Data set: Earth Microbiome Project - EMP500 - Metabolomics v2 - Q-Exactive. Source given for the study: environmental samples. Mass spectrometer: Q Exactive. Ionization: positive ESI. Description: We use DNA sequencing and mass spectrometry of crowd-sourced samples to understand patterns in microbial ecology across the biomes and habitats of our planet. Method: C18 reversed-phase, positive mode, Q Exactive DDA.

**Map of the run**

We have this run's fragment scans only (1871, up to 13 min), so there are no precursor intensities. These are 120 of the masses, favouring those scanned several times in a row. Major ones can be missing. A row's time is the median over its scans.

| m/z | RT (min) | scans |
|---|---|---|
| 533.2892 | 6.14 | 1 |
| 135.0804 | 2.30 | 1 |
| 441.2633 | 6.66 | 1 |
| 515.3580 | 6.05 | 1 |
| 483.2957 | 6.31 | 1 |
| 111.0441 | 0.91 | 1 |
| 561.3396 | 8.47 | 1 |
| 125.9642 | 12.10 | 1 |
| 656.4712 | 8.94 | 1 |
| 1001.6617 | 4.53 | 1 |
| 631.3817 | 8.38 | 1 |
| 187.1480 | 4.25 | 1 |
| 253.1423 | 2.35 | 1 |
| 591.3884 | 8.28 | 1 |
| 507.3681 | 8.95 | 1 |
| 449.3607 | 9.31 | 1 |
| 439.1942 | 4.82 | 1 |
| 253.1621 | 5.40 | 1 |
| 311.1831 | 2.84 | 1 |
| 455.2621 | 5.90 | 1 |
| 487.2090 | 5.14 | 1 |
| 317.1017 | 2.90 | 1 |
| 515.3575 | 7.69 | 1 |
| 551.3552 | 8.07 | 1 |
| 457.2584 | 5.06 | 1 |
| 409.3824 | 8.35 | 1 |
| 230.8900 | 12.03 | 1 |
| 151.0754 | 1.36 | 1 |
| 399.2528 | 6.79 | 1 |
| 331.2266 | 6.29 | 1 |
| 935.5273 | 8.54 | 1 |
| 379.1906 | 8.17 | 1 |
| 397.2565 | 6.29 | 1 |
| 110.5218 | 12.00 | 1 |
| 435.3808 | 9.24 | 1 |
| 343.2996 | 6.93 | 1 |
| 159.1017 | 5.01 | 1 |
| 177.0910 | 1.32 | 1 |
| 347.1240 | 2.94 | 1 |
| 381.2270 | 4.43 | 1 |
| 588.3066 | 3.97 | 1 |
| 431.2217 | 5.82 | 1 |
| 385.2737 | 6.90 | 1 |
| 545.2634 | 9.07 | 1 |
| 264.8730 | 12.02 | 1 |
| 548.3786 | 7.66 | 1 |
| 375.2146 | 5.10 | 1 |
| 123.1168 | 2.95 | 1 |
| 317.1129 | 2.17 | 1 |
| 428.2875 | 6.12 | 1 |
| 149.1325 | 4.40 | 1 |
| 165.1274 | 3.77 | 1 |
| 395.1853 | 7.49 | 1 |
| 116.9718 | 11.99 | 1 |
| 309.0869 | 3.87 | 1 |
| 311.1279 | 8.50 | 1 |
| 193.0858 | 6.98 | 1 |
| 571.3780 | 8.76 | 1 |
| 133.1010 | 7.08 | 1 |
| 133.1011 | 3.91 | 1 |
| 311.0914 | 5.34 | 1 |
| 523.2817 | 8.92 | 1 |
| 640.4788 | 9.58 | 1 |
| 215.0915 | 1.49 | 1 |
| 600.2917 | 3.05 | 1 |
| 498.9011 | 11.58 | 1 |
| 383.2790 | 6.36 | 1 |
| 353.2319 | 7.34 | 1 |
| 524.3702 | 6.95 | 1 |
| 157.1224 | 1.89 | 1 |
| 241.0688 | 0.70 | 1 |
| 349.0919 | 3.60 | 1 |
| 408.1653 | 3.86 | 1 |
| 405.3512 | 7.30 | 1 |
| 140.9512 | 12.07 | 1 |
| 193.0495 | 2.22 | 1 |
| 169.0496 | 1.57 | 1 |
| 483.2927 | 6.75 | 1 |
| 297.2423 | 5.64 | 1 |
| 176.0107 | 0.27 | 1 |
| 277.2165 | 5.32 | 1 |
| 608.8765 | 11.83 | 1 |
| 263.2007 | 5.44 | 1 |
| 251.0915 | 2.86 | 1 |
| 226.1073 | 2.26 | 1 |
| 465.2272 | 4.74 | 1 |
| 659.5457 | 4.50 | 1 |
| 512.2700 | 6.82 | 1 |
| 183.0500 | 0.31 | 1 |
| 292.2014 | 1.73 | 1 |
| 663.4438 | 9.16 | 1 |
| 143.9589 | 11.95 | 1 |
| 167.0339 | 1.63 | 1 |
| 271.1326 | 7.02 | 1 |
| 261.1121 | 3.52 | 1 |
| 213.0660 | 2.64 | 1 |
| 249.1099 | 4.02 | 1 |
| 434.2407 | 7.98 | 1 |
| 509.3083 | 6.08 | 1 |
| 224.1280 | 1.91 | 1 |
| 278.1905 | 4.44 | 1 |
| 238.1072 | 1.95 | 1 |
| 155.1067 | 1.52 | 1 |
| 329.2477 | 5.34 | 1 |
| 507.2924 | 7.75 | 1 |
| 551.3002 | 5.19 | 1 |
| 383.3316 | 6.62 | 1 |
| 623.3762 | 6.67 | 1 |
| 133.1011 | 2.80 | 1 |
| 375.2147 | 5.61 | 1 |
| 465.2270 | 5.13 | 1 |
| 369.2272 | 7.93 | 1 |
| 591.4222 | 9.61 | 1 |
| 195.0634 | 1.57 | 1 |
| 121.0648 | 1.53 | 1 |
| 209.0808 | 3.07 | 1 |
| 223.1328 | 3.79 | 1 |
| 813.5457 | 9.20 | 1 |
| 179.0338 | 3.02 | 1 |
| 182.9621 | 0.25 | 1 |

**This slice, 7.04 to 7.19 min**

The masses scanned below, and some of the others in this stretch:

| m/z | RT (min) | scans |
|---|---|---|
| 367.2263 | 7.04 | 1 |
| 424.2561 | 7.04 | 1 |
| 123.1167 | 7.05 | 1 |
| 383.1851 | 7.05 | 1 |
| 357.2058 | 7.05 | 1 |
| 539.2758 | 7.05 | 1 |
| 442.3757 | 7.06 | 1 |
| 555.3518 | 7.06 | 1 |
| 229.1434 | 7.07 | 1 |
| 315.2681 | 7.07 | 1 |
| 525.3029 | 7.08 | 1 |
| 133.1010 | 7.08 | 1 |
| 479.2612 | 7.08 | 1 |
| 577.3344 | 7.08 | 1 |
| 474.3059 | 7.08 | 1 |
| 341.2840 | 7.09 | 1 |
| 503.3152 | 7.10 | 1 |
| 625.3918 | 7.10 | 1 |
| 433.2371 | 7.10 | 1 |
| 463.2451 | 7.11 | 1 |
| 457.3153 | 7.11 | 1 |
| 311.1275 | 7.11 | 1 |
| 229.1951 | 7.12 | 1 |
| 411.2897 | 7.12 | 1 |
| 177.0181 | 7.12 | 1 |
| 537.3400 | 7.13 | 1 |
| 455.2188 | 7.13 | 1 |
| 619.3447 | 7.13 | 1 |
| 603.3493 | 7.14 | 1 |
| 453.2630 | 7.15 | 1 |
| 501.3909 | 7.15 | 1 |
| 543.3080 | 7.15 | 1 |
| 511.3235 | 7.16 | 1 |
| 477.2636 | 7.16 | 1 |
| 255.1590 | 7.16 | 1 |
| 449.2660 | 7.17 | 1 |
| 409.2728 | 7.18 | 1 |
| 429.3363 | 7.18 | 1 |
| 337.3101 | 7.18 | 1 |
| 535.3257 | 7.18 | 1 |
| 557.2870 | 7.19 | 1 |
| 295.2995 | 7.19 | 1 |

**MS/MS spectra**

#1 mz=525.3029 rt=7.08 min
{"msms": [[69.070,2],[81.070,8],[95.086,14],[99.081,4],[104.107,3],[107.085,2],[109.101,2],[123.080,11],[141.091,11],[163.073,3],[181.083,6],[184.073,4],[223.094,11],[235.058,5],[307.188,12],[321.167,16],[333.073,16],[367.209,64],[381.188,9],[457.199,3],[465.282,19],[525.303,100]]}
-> Ion C26H46NaO9+, likely [M+Na]+ of C26H46O9; structure open.
Annotated peaks: 525.303 C26H46NaO9+ precursor; 465.282 C24H42NaO7+ (loss of C2H4O2); 381.188 C18H30NaO7+; 367.209 C18H32NaO6+; 321.167 C16H26NaO5+; 307.188 C16H28NaO4+; 235.058 C10H12NaO5+; 223.094 C10H16NaO4+; 181.083 C8H14NaO3+; 163.073 C8H12NaO2+; 141.091 C8H13O2+; 123.080 C8H11O+; 99.081 C6H11O+; 95.086 C7H11+; 81.070 C6H9+

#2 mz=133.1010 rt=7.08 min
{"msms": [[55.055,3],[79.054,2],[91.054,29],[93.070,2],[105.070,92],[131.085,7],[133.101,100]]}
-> Composition C10H13+; not identified further.
Annotated peaks: 133.101 C10H13+ precursor; 105.070 C8H9+ (loss of C2H4); 91.054 C7H7+ (loss of C3H6)

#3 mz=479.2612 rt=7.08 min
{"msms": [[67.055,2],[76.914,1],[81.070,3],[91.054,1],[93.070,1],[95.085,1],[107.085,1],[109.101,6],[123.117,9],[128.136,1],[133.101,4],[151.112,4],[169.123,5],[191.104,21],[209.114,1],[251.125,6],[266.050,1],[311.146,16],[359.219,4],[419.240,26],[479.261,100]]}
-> Ion C24H40NaO8+, likely [M+Na]+ of C24H40O8; structure open.
Annotated peaks: 479.261 C24H40NaO8+ precursor; 419.240 C22H36NaO6+ (loss of C2H4O2); 359.219 C20H32NaO4+; 311.146 C14H24NaO6+; 251.125 C12H20NaO4+; 191.104 C10H16NaO2+; 169.123 C10H17O2+; 151.112 C10H15O+; 133.101 C10H13+; 123.117 C9H15+; 109.101 C8H13+; 107.085 C8H11+; 81.070 C6H9+; 67.055 C5H7+

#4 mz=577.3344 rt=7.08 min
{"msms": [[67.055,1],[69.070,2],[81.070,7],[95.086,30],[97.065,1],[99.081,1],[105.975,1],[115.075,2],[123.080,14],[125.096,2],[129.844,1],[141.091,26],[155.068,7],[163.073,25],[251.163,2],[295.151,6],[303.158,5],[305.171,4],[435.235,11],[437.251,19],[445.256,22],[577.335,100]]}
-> Ion C30H50NaO9+, likely [M+Na]+ of C30H50O9; structure open.
Annotated peaks: 577.335 C30H50NaO9+ precursor; 445.256 C24H38NaO6+; 437.251 C22H38NaO7+; 435.235 C22H36NaO7+; 305.171 C16H26NaO4+; 303.158 C16H24NaO4+; 295.151 C14H24NaO5+; 251.163 C13H24NaO3+; 163.073 C8H12NaO2+; 155.068 C6H12NaO3+; 141.091 C8H13O2+; 125.096 C8H13O+; 123.080 C8H11O+; 115.075 C6H11O2+; 95.086 C7H11+; 81.070 C6H9+; 69.070 C5H9+; 67.055 C5H7+

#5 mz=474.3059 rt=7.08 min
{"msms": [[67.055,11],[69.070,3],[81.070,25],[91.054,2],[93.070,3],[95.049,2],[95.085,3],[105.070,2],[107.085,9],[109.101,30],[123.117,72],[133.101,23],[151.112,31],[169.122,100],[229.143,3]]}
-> Elutes with scan 3, and together they fit one molecule, C24H40O8, as [M+Na]+ there and [M+NH4]+ here. So this ion is probably C24H44NO8+.
Annotated peaks: 169.122 C10H17O2+; 151.112 C10H15O+; 133.101 C10H13+; 123.117 C9H15+; 109.101 C8H13+; 107.085 C8H11+; 81.070 C6H9+; 67.055 C5H7+

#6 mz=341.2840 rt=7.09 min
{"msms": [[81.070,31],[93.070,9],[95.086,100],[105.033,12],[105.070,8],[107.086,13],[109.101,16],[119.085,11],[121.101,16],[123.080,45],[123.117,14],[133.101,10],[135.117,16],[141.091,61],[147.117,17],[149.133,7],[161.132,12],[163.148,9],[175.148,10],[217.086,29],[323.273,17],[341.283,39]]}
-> Best ion formula, uncertain: C24H37O+.
Annotated peaks: 341.283 C24H37O+ precursor; 323.273 C24H35+ (loss of H2O); 175.148 C13H19+; 163.148 C12H19+; 161.132 C12H17+; 149.133 C11H17+; 147.117 C11H15+; 135.117 C10H15+; 133.101 C10H13+; 123.117 C9H15+; 123.080 C8H11O+; 119.085 C9H11+; 109.101 C8H13+; 107.086 C8H11+; 105.070 C8H9+; 105.033 C7H5O+; 95.086 C7H11+; 93.070 C7H9+; 81.070 C6H9+

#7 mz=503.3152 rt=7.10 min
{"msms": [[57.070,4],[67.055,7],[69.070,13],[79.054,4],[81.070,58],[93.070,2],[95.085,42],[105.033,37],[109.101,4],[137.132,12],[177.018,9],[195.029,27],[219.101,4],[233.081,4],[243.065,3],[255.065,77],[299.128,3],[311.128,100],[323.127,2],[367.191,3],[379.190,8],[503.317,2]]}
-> Composition C33H43O4+; not identified further.
Annotated peaks: 503.317 C33H43O4+ precursor; 379.190 C24H27O4+; 311.128 C19H19O4+; 255.065 C15H11O4+; 177.018 C9H5O4+; 137.132 C10H17+; 105.033 C7H5O+; 95.085 C7H11+; 81.070 C6H9+; 79.054 C6H7+; 69.070 C5H9+; 67.055 C5H7+; 57.070 C4H9+

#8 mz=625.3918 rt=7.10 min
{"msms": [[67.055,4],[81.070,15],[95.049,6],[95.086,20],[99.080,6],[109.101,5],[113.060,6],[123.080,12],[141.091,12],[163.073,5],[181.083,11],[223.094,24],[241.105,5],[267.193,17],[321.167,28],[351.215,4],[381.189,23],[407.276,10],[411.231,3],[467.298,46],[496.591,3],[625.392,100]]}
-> Small ions: 141.091 C8H13O2+, 123.080 C8H11O+, 113.060 C6H9O2+, 109.101 C8H13+, 99.080 C6H11O+, 95.086 C7H11+, 95.049 C6H7O+, 81.070 C6H9+, 67.055 C5H7+. Candidate ion formulas, none certain: C32H58NaO10+, score 0.38. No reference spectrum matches.

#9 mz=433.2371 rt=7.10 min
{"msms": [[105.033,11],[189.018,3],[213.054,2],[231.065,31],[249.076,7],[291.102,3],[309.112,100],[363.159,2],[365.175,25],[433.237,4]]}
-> Composition C28H33O4+; not identified further. Class: Benzene and substituted derivatives.
Annotated peaks: 433.237 C28H33O4+ precursor; 365.175 C23H25O4+ (loss of C5H8); 309.112 C19H17O4+; 231.065 C13H11O4+; 105.033 C7H5O+

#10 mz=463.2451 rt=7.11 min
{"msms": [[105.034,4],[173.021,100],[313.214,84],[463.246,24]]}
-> Composition C27H36NaO5+; not identified further. Another ion of the same compound would help confirm this.
Annotated peaks: 463.246 C27H36NaO5+ precursor; 313.214 C19H30NaO2+; 173.021 C8H6NaO3+

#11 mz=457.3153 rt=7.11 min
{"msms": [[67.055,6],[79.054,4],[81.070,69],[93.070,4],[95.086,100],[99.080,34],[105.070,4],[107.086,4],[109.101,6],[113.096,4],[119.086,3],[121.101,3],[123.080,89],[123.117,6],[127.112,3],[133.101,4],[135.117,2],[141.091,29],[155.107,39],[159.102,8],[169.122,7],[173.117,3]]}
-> Candidate ion formulas, none certain: C25H45O7+, score 0.85. Top candidate: [M+H]+ of C25H44O7. Under C25H45O7+: peaks explained: 169.122 C10H17O2+, 159.102 C8H15O3+, 155.107 C9H15O2+, 141.091 C8H13O2+, 133.101 C10H13+, 123.117 C9H15+, 123.080 C8H11O+, 109.101 C8H13+, 99.080 C6H11O+, 95.086 C7H11+, 81.070 C6H9+, 79.054 C6H7+, 67.055 C5H7+. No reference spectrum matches.

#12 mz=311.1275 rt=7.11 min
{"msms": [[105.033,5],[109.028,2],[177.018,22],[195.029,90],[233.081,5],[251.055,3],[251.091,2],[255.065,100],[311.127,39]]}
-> Best ion formula, uncertain: C19H19O4+. May be an in-source fragment.
Annotated peaks: 311.127 C19H19O4+ precursor; 255.065 C15H11O4+ (loss of C4H8); 233.081 C13H13O4+ (loss of C6H6); 177.018 C9H5O4+; 105.033 C7H5O+

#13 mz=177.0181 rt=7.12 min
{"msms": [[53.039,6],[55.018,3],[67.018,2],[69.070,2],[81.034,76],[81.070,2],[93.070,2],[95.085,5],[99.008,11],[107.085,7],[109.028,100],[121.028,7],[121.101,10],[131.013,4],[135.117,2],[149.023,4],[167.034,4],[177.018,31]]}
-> Composition C9H5O4+; not identified further.
Annotated peaks: 177.018 C9H5O4+ precursor; 149.023 C8H5O3+ (loss of CO); 121.028 C7H5O2+ (loss of C2O2)

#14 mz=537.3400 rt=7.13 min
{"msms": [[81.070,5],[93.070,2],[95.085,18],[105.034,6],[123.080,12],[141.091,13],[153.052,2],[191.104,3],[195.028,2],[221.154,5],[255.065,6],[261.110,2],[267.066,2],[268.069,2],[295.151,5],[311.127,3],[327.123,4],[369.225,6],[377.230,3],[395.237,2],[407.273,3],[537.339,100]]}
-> Small ions: 141.091 C8H13O2+, 123.080 C8H11O+, 95.085 C7H11+, 93.070 C7H9+, 81.070 C6H9+. Candidate ion formulas, none certain: C28H50NaO8+, score 0.22. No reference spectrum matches.

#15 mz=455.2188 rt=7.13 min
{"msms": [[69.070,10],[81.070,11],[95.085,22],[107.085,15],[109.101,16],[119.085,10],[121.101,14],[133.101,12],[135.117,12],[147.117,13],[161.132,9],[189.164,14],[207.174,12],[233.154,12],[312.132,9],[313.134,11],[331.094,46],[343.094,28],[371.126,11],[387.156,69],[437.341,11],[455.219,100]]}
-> Ion C28H32NaO4+, likely [M+Na]+ of C28H32O4; structure open. Class: Benzene and substituted derivatives. Another ion of the same compound would help confirm this.
Annotated peaks: 455.219 C28H32NaO4+ precursor; 387.156 C23H24NaO4+ (loss of C5H8); 371.126 C22H20NaO4+ (loss of C6H12); 343.094 C20H16NaO4+; 331.094 C19H16NaO4+; 233.154 C15H21O2+; 207.174 C14H23O+; 189.164 C14H21+; 161.132 C12H17+; 147.117 C11H15+; 135.117 C10H15+; 133.101 C10H13+; 119.085 C9H11+; 109.101 C8H13+; 107.085 C8H11+; 95.085 C7H11+; 81.070 C6H9+; 69.070 C5H9+

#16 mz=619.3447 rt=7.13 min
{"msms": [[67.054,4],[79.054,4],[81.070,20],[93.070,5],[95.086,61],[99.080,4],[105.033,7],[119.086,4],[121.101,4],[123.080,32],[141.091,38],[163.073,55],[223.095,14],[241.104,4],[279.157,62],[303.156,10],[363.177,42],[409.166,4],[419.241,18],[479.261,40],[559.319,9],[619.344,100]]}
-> Best ion formula, uncertain: C32H52NaO10+.
Annotated peaks: 619.344 C32H52NaO10+ precursor; 479.261 C24H40NaO8+; 419.241 C22H36NaO6+; 363.177 C18H28NaO6+; 303.156 C16H24NaO4+; 279.157 C14H24NaO4+; 241.104 C10H18NaO5+; 223.095 C10H16NaO4+; 163.073 C8H12NaO2+; 141.091 C8H13O2+; 123.080 C8H11O+; 119.086 C9H11+; 105.033 C7H5O+; 99.080 C6H11O+; 95.086 C7H11+; 93.070 C7H9+; 81.070 C6H9+; 79.054 C6H7+; 67.054 C5H7+

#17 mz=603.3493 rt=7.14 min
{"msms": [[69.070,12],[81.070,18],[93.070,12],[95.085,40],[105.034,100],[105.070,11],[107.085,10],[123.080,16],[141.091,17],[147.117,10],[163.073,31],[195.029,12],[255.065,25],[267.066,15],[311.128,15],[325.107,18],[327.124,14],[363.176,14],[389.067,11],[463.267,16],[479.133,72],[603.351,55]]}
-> Small ions: 147.117 C11H15+, 141.091 C8H13O2+, 123.080 C8H11O+, 107.085 C8H11+, 105.070 C8H9+, 95.085 C7H11+, 93.070 C7H9+, 81.070 C6H9+, 69.070 C5H9+. Formula: undetermined. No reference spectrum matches.

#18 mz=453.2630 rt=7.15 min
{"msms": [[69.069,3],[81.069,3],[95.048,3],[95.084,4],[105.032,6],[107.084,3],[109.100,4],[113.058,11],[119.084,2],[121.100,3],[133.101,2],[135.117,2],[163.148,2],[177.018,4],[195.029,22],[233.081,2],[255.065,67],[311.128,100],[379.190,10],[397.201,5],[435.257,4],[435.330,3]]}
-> Ion C28H37O5+, likely [M+H]+ of C28H36O5; structure open. Class: Benzene and substituted derivatives.
Annotated peaks: 397.201 C24H29O5+ (loss of C4H8); 379.190 C24H27O4+ (loss of C4H10O); 311.128 C19H19O4+; 255.065 C15H11O4+; 195.029 C9H7O5+

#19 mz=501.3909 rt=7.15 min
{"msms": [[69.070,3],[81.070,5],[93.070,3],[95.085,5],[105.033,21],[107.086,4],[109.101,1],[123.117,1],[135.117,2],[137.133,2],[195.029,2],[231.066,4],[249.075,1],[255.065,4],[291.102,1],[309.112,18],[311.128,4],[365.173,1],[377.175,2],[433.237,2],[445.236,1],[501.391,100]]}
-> Small ions: 137.133 C10H17+, 135.117 C10H15+, 123.117 C9H15+, 109.101 C8H13+, 107.086 C8H11+, 95.085 C7H11+, 93.070 C7H9+, 81.070 C6H9+, 69.070 C5H9+. Formula: undetermined. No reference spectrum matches.

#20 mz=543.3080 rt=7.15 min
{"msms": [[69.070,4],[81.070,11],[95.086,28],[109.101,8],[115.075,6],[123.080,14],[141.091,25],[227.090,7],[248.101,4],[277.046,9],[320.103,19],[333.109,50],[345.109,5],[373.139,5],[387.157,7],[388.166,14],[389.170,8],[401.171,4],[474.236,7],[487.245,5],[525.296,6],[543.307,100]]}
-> Small ions: 141.091 C8H13O2+, 123.080 C8H11O+, 115.075 C6H11O2+, 109.101 C8H13+, 95.086 C7H11+, 81.070 C6H9+, 69.070 C5H9+. Formula: undetermined. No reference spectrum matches.

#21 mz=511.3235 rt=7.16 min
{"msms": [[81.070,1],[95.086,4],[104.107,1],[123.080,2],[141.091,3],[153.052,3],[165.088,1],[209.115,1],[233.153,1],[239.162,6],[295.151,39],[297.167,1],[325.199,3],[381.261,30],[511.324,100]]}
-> Ion C26H48NaO8+, likely [M+Na]+ of C26H48O8; structure open.
Annotated peaks: 511.324 C26H48NaO8+ precursor; 381.261 C20H38NaO5+; 325.199 C16H30NaO5+; 295.151 C14H24NaO5+; 239.162 C12H24NaO3+; 153.052 C6H10NaO3+; 141.091 C8H13O2+; 123.080 C8H11O+; 95.086 C7H11+

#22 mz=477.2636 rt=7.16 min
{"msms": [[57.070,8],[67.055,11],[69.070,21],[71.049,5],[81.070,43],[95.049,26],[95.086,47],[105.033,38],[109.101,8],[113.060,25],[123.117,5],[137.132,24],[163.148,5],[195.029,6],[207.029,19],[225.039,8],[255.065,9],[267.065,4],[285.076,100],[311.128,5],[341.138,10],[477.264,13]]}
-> Best ion formula, uncertain: C30H37O5+.
Annotated peaks: 477.264 C30H37O5+ precursor; 341.138 C20H21O5+; 311.128 C19H19O4+; 285.076 C16H13O5+; 267.065 C16H11O4+; 255.065 C15H11O4+; 207.029 C10H7O5+; 195.029 C9H7O5+; 163.148 C12H19+; 137.132 C10H17+; 123.117 C9H15+; 113.060 C6H9O2+; 109.101 C8H13+; 105.033 C7H5O+; 95.086 C7H11+; 95.049 C6H7O+; 81.070 C6H9+; 71.049 C4H7O+; 69.070 C5H9+; 67.055 C5H7+; 57.070 C4H9+

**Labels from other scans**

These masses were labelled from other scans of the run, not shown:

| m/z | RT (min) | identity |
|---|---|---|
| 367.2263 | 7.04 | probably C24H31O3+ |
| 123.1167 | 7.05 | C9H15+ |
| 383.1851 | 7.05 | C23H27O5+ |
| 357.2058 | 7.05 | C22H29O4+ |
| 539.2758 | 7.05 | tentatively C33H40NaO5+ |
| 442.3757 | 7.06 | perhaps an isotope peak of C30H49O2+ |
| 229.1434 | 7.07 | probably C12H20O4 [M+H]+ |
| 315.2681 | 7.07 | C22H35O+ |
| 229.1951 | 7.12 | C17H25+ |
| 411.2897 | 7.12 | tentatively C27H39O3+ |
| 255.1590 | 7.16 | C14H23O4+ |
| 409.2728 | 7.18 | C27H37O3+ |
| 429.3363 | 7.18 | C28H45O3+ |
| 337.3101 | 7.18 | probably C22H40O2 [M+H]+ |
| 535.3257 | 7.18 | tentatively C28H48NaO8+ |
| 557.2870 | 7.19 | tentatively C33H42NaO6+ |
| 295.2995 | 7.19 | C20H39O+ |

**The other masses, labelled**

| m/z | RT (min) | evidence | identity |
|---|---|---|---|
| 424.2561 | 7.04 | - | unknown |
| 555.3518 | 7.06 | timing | probably [M+H]+ of the molecule that gives 577.3344 (C30H50O9) |
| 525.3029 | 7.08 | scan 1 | probably C26H46O9 [M+Na]+ |
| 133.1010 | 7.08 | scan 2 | C10H13+ |
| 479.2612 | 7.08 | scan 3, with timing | probably [M+Na]+ of the molecule that gives 474.3059 (C24H40O8) |
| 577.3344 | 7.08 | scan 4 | probably C30H50O9 [M+Na]+ |
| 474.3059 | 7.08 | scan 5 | probably C24H40O8 [M+NH4]+ |
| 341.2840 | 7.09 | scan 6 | tentatively C24H37O+ |
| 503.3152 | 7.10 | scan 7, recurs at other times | C33H43O4+ (perhaps background, or a peak's tail) |
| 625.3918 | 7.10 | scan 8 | unknown |
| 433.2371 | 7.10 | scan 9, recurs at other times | C28H33O4+ (perhaps background, or a peak's tail) |
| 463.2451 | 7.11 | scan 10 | probably C27H36NaO5+ |
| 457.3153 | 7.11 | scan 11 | unknown |
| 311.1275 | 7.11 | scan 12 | tentatively C19H19O4+ |
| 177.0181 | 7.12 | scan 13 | C9H5O4+ |
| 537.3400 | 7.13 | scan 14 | unknown |
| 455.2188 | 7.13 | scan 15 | probably C28H32O4 [M+Na]+ |
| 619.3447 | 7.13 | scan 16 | tentatively C32H52NaO10+ |
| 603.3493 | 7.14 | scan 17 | unknown |
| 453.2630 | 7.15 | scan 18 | probably C28H36O5 [M+H]+ |
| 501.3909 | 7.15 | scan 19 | unknown |
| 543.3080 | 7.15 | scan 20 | unknown |
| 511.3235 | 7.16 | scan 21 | probably C26H48O8 [M+Na]+ |
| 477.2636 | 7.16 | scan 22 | tentatively C30H37O5+ |
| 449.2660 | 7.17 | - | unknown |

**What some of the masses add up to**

- At 7.08 min, 2 masses probably come from one molecule, C30H50O9: 577.3344 [M+Na]+ and 555.3518 [M+H]+.
- At 7.08 min, 2 masses probably come from one molecule, C24H40O8: 474.3059 [M+NH4]+ and 479.2612 [M+Na]+.